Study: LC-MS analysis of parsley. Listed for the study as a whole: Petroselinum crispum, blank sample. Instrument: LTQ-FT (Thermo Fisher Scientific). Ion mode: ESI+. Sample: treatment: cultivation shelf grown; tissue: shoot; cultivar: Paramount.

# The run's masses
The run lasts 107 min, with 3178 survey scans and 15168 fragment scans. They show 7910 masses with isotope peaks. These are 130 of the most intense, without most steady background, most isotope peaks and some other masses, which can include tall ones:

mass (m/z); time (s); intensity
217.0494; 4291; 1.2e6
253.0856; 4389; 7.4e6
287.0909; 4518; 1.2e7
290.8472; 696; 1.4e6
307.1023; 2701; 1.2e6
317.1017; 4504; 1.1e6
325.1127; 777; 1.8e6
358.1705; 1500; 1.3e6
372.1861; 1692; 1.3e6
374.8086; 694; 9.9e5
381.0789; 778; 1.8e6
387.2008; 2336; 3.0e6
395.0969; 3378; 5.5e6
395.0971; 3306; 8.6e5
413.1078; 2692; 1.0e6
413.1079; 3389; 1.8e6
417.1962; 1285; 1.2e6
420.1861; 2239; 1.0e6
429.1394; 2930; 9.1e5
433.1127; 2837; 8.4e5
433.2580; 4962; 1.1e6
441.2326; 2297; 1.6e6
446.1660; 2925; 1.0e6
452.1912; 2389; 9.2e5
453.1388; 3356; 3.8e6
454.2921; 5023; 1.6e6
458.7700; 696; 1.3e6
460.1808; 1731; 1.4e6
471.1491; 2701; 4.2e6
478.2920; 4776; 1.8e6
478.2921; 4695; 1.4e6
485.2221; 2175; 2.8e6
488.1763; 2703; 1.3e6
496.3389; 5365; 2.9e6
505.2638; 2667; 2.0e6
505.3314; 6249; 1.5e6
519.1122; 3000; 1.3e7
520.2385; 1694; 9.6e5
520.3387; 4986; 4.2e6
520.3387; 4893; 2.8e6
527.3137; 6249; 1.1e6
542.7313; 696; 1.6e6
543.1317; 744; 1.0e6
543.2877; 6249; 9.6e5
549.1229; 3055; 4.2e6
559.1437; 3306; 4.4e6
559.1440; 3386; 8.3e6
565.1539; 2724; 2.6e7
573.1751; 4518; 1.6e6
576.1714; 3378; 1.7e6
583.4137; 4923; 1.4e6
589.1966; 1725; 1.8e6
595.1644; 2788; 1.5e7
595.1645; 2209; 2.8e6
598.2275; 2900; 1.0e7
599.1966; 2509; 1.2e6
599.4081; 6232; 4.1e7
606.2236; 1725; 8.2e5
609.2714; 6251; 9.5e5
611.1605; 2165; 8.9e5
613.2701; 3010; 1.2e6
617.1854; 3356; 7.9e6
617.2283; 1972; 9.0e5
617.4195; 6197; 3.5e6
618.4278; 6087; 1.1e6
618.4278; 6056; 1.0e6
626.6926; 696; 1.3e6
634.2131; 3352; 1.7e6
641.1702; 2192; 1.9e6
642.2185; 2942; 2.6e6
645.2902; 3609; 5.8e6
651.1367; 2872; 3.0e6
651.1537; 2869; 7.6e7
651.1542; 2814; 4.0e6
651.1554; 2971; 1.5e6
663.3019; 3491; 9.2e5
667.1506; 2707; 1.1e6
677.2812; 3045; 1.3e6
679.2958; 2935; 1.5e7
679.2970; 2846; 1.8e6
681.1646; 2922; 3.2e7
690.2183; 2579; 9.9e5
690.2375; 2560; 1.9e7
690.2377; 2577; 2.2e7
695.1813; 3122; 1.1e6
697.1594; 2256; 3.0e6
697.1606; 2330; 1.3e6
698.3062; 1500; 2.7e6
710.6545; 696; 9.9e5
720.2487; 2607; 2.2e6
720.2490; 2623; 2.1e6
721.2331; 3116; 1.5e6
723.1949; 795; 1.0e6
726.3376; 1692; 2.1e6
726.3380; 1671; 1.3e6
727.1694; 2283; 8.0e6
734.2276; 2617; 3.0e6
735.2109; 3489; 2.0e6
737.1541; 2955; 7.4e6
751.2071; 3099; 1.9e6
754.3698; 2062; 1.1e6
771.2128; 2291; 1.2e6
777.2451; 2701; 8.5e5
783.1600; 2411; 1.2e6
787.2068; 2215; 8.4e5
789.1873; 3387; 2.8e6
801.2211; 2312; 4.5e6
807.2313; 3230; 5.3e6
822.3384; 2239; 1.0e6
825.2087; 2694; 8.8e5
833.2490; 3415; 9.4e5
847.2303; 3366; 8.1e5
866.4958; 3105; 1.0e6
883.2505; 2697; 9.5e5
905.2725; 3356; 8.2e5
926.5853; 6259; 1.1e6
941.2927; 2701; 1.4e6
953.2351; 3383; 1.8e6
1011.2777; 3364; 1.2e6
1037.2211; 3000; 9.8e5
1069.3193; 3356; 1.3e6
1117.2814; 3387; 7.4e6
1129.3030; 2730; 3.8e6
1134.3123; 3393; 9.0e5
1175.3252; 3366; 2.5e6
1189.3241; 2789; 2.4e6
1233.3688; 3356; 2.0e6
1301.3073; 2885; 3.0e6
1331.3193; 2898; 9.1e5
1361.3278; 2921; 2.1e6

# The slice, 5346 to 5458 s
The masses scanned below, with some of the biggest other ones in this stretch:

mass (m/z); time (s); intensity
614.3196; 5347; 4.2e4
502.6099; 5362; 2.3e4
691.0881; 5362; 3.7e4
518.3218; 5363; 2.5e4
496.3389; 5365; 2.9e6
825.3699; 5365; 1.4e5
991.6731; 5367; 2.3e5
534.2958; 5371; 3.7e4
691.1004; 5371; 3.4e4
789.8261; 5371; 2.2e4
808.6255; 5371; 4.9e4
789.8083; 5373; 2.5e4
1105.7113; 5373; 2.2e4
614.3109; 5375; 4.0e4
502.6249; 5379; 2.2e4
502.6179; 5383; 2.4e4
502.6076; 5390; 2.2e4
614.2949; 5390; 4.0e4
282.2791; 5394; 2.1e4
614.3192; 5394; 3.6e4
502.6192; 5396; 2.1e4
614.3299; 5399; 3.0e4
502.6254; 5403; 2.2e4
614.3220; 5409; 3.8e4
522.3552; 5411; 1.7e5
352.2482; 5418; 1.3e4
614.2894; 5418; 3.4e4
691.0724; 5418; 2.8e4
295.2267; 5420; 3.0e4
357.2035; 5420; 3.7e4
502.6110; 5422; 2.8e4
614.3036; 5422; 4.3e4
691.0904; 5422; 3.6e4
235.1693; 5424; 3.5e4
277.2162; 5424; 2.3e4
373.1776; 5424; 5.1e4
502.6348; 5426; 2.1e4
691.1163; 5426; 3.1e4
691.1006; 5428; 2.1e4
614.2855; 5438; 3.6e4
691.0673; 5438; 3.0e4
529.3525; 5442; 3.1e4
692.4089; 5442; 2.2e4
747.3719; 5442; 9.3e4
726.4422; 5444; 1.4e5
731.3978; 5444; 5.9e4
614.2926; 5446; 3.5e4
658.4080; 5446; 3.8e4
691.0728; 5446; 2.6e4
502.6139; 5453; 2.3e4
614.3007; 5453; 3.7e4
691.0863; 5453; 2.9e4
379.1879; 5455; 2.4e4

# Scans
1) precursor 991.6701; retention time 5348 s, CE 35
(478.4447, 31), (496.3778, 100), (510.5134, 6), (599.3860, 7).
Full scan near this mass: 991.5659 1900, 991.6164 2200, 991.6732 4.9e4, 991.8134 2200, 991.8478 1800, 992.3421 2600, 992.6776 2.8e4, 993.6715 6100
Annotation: Tentatively the lipid LPC 16:0 (C24H50NO7P, [2M+H]+). Another ion of the same compound would help confirm this. Estimated probability 0.51.
Peaks: 599.3860 C29H61O8P2+

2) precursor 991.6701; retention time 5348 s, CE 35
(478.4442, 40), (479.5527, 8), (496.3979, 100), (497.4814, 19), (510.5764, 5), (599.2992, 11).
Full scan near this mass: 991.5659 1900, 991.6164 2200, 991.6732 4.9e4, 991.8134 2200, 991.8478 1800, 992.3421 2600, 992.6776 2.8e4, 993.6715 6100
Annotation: Ion formula probably C48H101N2O14P2+. Another ion of the same compound would help confirm this. Estimated probability 0.64.
Peaks: 497.4814 C34H61N2+ | 496.3979 C29H54NO5+

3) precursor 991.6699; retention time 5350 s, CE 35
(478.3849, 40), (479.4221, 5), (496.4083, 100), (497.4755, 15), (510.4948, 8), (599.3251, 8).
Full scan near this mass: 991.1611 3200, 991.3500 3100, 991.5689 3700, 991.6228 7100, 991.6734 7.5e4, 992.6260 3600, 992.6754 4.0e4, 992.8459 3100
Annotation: Ion formula probably C48H101N2O14P2+. Another ion of the same compound would help confirm this. Estimated probability 0.60.

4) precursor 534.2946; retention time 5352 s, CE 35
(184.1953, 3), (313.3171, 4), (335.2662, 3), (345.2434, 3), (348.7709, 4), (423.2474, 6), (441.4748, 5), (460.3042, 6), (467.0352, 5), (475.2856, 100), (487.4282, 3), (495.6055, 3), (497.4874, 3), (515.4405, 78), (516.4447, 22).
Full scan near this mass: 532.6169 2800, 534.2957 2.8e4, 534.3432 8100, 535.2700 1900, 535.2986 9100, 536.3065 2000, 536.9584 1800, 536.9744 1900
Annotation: Ion formula probably C24H50KNO7P+. Another ion of the same compound would help confirm this. Some main peaks are unassigned, so the spectrum may be mixed.

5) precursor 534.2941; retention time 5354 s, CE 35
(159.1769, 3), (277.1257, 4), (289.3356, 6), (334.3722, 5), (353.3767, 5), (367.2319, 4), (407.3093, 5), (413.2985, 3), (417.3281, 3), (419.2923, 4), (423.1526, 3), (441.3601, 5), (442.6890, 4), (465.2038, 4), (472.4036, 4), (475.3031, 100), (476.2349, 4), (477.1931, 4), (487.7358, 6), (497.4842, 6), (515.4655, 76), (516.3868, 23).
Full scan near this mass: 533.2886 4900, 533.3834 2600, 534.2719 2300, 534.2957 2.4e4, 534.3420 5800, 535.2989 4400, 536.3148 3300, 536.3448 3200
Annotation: Ion formula probably C24H50KNO7P+. Another ion of the same compound would help confirm this.

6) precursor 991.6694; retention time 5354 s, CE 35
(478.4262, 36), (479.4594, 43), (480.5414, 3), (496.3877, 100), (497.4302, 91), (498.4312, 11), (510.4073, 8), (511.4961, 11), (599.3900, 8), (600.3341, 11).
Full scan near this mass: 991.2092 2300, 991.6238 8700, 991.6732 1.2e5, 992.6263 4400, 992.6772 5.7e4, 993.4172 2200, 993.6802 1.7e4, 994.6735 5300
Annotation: Ion formula probably C48H101N2O14P2+. Another ion of the same compound would help confirm this. Estimated probability 0.63.
Peaks: 599.3900 C29H60O10P+ | 497.4302 C29H57N2O4+ | 478.4262 C30H56NO3+

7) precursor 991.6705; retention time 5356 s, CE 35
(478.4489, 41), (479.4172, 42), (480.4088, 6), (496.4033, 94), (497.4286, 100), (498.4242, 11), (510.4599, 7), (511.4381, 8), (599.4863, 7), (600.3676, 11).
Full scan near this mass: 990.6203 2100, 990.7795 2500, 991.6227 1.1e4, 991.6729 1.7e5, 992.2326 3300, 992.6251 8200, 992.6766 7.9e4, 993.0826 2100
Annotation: Tentatively the lipid LPC 16:0 (C24H50NO7P, [2M+H]+). Another ion of the same compound would help confirm this. Estimated probability 0.65.
Peaks: 599.4863 C35H67O7+ | 496.4033 C26H60NO3P2+

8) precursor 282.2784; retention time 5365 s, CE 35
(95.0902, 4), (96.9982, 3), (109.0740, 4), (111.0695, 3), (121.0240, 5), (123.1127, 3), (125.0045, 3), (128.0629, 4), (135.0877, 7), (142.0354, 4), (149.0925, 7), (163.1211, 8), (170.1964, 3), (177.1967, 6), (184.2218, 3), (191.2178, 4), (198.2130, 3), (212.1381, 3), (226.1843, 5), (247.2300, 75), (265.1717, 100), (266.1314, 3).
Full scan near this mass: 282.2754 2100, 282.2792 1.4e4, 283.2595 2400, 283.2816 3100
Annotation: Ion formula probably C18H36NO+. This scan alone may not settle the call. Some main peaks are unassigned, so the spectrum may be mixed.

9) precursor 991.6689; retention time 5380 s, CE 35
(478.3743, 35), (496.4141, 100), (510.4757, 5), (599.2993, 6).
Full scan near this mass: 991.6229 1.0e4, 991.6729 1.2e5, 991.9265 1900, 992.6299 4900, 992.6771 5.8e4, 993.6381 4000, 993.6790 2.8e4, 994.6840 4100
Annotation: Ion formula probably C48H101N2O14P2+. Another ion of the same compound would help confirm this. Estimated probability 0.69.

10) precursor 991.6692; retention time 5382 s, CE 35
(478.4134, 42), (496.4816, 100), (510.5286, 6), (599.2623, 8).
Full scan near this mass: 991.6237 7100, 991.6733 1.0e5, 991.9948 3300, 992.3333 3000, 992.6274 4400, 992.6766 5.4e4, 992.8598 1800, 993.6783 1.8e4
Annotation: Ion formula probably C48H101N2O14P2+. Another ion of the same compound would help confirm this.

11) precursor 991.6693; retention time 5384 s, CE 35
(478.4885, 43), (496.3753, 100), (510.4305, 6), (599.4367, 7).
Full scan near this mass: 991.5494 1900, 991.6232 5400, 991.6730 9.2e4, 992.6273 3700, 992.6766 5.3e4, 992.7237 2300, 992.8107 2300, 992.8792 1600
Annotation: Tentatively the lipid LPC 16:0 (C24H50NO7P, [2M+H]+). Another ion of the same compound would help confirm this. Estimated probability 0.54.
Peaks: 599.4367 C30H63O11+ | 496.3753 C25H55NO6P+

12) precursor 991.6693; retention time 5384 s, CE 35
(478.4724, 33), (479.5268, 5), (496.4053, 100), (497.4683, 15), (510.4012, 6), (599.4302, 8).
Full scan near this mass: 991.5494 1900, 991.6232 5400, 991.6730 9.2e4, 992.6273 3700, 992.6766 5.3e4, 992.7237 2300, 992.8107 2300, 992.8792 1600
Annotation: Ion formula probably C48H101N2O14P2+. Another ion of the same compound would help confirm this. Estimated probability 0.75.
Peaks: 497.4683 C30H61N2O3+

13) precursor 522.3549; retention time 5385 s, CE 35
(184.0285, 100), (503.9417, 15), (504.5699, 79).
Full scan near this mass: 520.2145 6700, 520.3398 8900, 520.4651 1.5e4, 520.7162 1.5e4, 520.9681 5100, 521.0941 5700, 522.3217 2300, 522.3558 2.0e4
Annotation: Ion formula probably C26H53NO7P+. This scan alone may not settle the call. Estimated probability 0.73.
Peaks: 184.0285 C8H9O3P+•

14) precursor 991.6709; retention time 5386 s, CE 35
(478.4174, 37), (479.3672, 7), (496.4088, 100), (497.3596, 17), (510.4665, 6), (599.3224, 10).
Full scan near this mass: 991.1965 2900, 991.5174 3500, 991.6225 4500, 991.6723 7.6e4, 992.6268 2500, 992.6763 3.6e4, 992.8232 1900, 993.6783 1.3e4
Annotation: Ion formula probably C48H101N2O14P2+. Another ion of the same compound would help confirm this. Estimated probability 0.71.
Peaks: 510.4665 C35H60NO+

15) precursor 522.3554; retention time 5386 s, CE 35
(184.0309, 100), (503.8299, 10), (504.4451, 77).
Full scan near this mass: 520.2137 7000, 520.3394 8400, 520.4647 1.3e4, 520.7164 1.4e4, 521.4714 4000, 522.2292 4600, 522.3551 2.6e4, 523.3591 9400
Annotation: Ion formula probably C26H53NO7P+. This scan alone may not settle the call. Estimated probability 0.73.

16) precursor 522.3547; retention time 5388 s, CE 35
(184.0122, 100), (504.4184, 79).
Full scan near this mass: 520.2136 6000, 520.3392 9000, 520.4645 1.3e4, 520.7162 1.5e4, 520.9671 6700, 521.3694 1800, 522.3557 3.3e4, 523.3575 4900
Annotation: Ion formula probably C26H53NO7P+. This scan alone may not settle the call.

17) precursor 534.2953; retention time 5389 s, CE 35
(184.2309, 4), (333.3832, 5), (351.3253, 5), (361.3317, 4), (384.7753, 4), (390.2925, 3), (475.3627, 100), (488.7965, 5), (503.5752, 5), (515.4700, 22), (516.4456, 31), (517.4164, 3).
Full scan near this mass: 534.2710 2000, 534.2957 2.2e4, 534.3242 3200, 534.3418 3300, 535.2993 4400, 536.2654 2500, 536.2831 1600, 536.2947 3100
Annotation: Ion formula probably C24H50KNO7P+. Another ion of the same compound would help confirm this. Some main peaks are unassigned, so the spectrum may be mixed.

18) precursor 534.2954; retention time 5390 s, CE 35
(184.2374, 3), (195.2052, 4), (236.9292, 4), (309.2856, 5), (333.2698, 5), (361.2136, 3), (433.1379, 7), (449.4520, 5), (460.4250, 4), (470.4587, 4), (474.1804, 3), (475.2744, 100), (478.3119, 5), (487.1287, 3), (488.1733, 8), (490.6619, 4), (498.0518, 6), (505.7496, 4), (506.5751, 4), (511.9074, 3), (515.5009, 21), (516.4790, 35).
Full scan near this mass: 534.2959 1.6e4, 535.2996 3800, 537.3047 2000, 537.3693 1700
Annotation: Ion formula probably C24H50KNO7P+. Another ion of the same compound would help confirm this. Some main peaks are unassigned, so the spectrum may be mixed.

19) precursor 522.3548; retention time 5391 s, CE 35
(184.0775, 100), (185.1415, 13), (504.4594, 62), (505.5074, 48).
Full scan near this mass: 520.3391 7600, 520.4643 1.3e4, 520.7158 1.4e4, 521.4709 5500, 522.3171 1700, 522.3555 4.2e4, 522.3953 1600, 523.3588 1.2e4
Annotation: Ion formula probably C26H53NO7P+. Some main peaks are unassigned, so the spectrum may be mixed.

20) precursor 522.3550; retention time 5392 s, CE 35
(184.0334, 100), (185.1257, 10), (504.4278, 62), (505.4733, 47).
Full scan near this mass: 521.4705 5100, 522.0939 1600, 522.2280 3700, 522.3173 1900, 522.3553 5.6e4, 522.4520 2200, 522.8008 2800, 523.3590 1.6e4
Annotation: Ion formula probably C26H53NO7P+. This scan alone may not settle the call. Some main peaks are unassigned, so the spectrum may be mixed.

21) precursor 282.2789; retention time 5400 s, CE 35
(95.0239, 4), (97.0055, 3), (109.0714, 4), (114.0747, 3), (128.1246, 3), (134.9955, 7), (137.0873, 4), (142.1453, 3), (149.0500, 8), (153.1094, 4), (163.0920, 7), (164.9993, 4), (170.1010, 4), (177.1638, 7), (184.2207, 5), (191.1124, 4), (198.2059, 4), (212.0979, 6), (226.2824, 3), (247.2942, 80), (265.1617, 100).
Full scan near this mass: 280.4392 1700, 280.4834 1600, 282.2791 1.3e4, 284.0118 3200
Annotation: Ion formula probably C18H36NO+. Some main peaks are unassigned, so the spectrum may be mixed.

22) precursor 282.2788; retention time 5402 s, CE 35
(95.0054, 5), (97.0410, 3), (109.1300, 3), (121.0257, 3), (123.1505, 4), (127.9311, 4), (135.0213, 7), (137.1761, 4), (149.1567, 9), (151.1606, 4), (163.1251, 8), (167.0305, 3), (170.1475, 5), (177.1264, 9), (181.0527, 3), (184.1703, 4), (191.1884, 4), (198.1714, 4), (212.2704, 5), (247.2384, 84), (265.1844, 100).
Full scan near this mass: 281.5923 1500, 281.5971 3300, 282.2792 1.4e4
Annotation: Ion formula probably C18H36NO+. This scan alone may not settle the call. Some main peaks are unassigned, so the spectrum may be mixed.

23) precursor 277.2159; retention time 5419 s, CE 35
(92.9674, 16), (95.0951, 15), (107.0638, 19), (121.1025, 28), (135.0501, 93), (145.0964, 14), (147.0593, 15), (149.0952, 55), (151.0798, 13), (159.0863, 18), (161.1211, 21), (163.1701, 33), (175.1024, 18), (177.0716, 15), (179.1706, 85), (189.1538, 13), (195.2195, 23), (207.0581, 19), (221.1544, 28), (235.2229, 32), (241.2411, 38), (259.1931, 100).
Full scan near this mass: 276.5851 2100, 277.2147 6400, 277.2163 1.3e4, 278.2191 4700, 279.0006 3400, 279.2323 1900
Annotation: Ion formula probably C18H29O2+. Some main peaks are unassigned, so the spectrum may be mixed.

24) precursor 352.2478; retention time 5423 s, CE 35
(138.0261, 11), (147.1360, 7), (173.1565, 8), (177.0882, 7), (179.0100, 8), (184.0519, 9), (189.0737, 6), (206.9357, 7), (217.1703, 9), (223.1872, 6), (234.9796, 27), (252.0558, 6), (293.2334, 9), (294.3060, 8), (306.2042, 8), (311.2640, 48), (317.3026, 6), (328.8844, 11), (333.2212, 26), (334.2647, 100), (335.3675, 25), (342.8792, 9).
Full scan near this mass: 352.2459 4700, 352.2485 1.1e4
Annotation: Ion formula probably C20H34NO4+. This scan alone may not settle the call. Some main peaks are unassigned, so the spectrum may be mixed.

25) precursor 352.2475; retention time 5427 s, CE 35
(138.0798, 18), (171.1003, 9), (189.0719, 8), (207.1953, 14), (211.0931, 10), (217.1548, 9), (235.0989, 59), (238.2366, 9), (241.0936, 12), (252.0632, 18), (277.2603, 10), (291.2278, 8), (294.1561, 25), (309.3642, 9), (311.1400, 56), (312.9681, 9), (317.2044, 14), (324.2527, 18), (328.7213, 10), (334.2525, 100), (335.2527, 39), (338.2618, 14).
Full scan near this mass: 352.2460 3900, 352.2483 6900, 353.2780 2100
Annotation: Ion formula probably C20H34NO4+. Some main peaks are unassigned, so the spectrum may be mixed.

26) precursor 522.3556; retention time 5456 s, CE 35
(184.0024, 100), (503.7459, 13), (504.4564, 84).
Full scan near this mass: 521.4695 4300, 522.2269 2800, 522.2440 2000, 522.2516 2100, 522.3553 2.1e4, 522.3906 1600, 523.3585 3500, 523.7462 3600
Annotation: Ion formula probably C26H53NO7P+. This scan alone may not settle the call.

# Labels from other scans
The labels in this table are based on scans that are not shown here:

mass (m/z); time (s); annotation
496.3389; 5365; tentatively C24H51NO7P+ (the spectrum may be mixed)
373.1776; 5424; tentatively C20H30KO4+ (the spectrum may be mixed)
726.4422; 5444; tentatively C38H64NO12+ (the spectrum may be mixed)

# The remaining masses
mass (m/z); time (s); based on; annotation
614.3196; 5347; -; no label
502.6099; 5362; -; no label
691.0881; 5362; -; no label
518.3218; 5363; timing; probably [M+Na]+ of the molecule that gives 496.3389 (tentatively C24H50NO7P)
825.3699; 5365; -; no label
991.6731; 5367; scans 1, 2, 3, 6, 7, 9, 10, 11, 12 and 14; tentatively LPC 16:0, C24H50NO7P [2M+H]+
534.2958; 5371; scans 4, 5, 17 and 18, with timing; probably [M+K]+ of the molecule that gives 496.3389 (tentatively C24H50NO7P)
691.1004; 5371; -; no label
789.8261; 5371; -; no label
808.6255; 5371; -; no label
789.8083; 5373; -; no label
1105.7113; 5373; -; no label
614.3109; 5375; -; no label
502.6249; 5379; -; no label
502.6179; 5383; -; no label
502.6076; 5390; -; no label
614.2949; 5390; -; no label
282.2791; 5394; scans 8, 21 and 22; tentatively C18H36NO+ (the spectrum may be mixed)
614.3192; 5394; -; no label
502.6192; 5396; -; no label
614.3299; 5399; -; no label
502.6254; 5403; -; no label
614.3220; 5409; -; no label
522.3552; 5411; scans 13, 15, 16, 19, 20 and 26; tentatively C26H53NO7P+
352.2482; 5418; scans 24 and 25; tentatively C20H34NO4+ (the spectrum may be mixed)
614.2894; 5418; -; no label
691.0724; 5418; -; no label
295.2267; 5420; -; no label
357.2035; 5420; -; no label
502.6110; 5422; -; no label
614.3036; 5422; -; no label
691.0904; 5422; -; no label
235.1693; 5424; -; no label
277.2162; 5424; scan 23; tentatively C18H29O2+ (the spectrum may be mixed)
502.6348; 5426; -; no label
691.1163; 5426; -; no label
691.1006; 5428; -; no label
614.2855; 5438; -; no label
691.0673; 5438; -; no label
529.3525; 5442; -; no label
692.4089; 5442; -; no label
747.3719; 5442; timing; probably [M+K]+ of the molecule that gives 726.4422 (tentatively C38H60O12)
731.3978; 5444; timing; probably [M+Na]+ of the molecule that gives 726.4422 (tentatively C38H60O12)
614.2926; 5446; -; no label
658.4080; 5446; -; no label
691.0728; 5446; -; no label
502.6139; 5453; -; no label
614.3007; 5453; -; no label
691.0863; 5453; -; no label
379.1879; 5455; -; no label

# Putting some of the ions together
- At 5365 s, 3 masses probably come from one molecule, C24H50NO7P: 496.3389 [M+H]+, 518.3218 [M+Na]+ and 534.2958 [M+K]+.
- At 5444 s, 3 masses probably come from one molecule, C38H60O12: 726.4422 [M+NH4]+, 731.3978 [M+Na]+ and 747.3719 [M+K]+.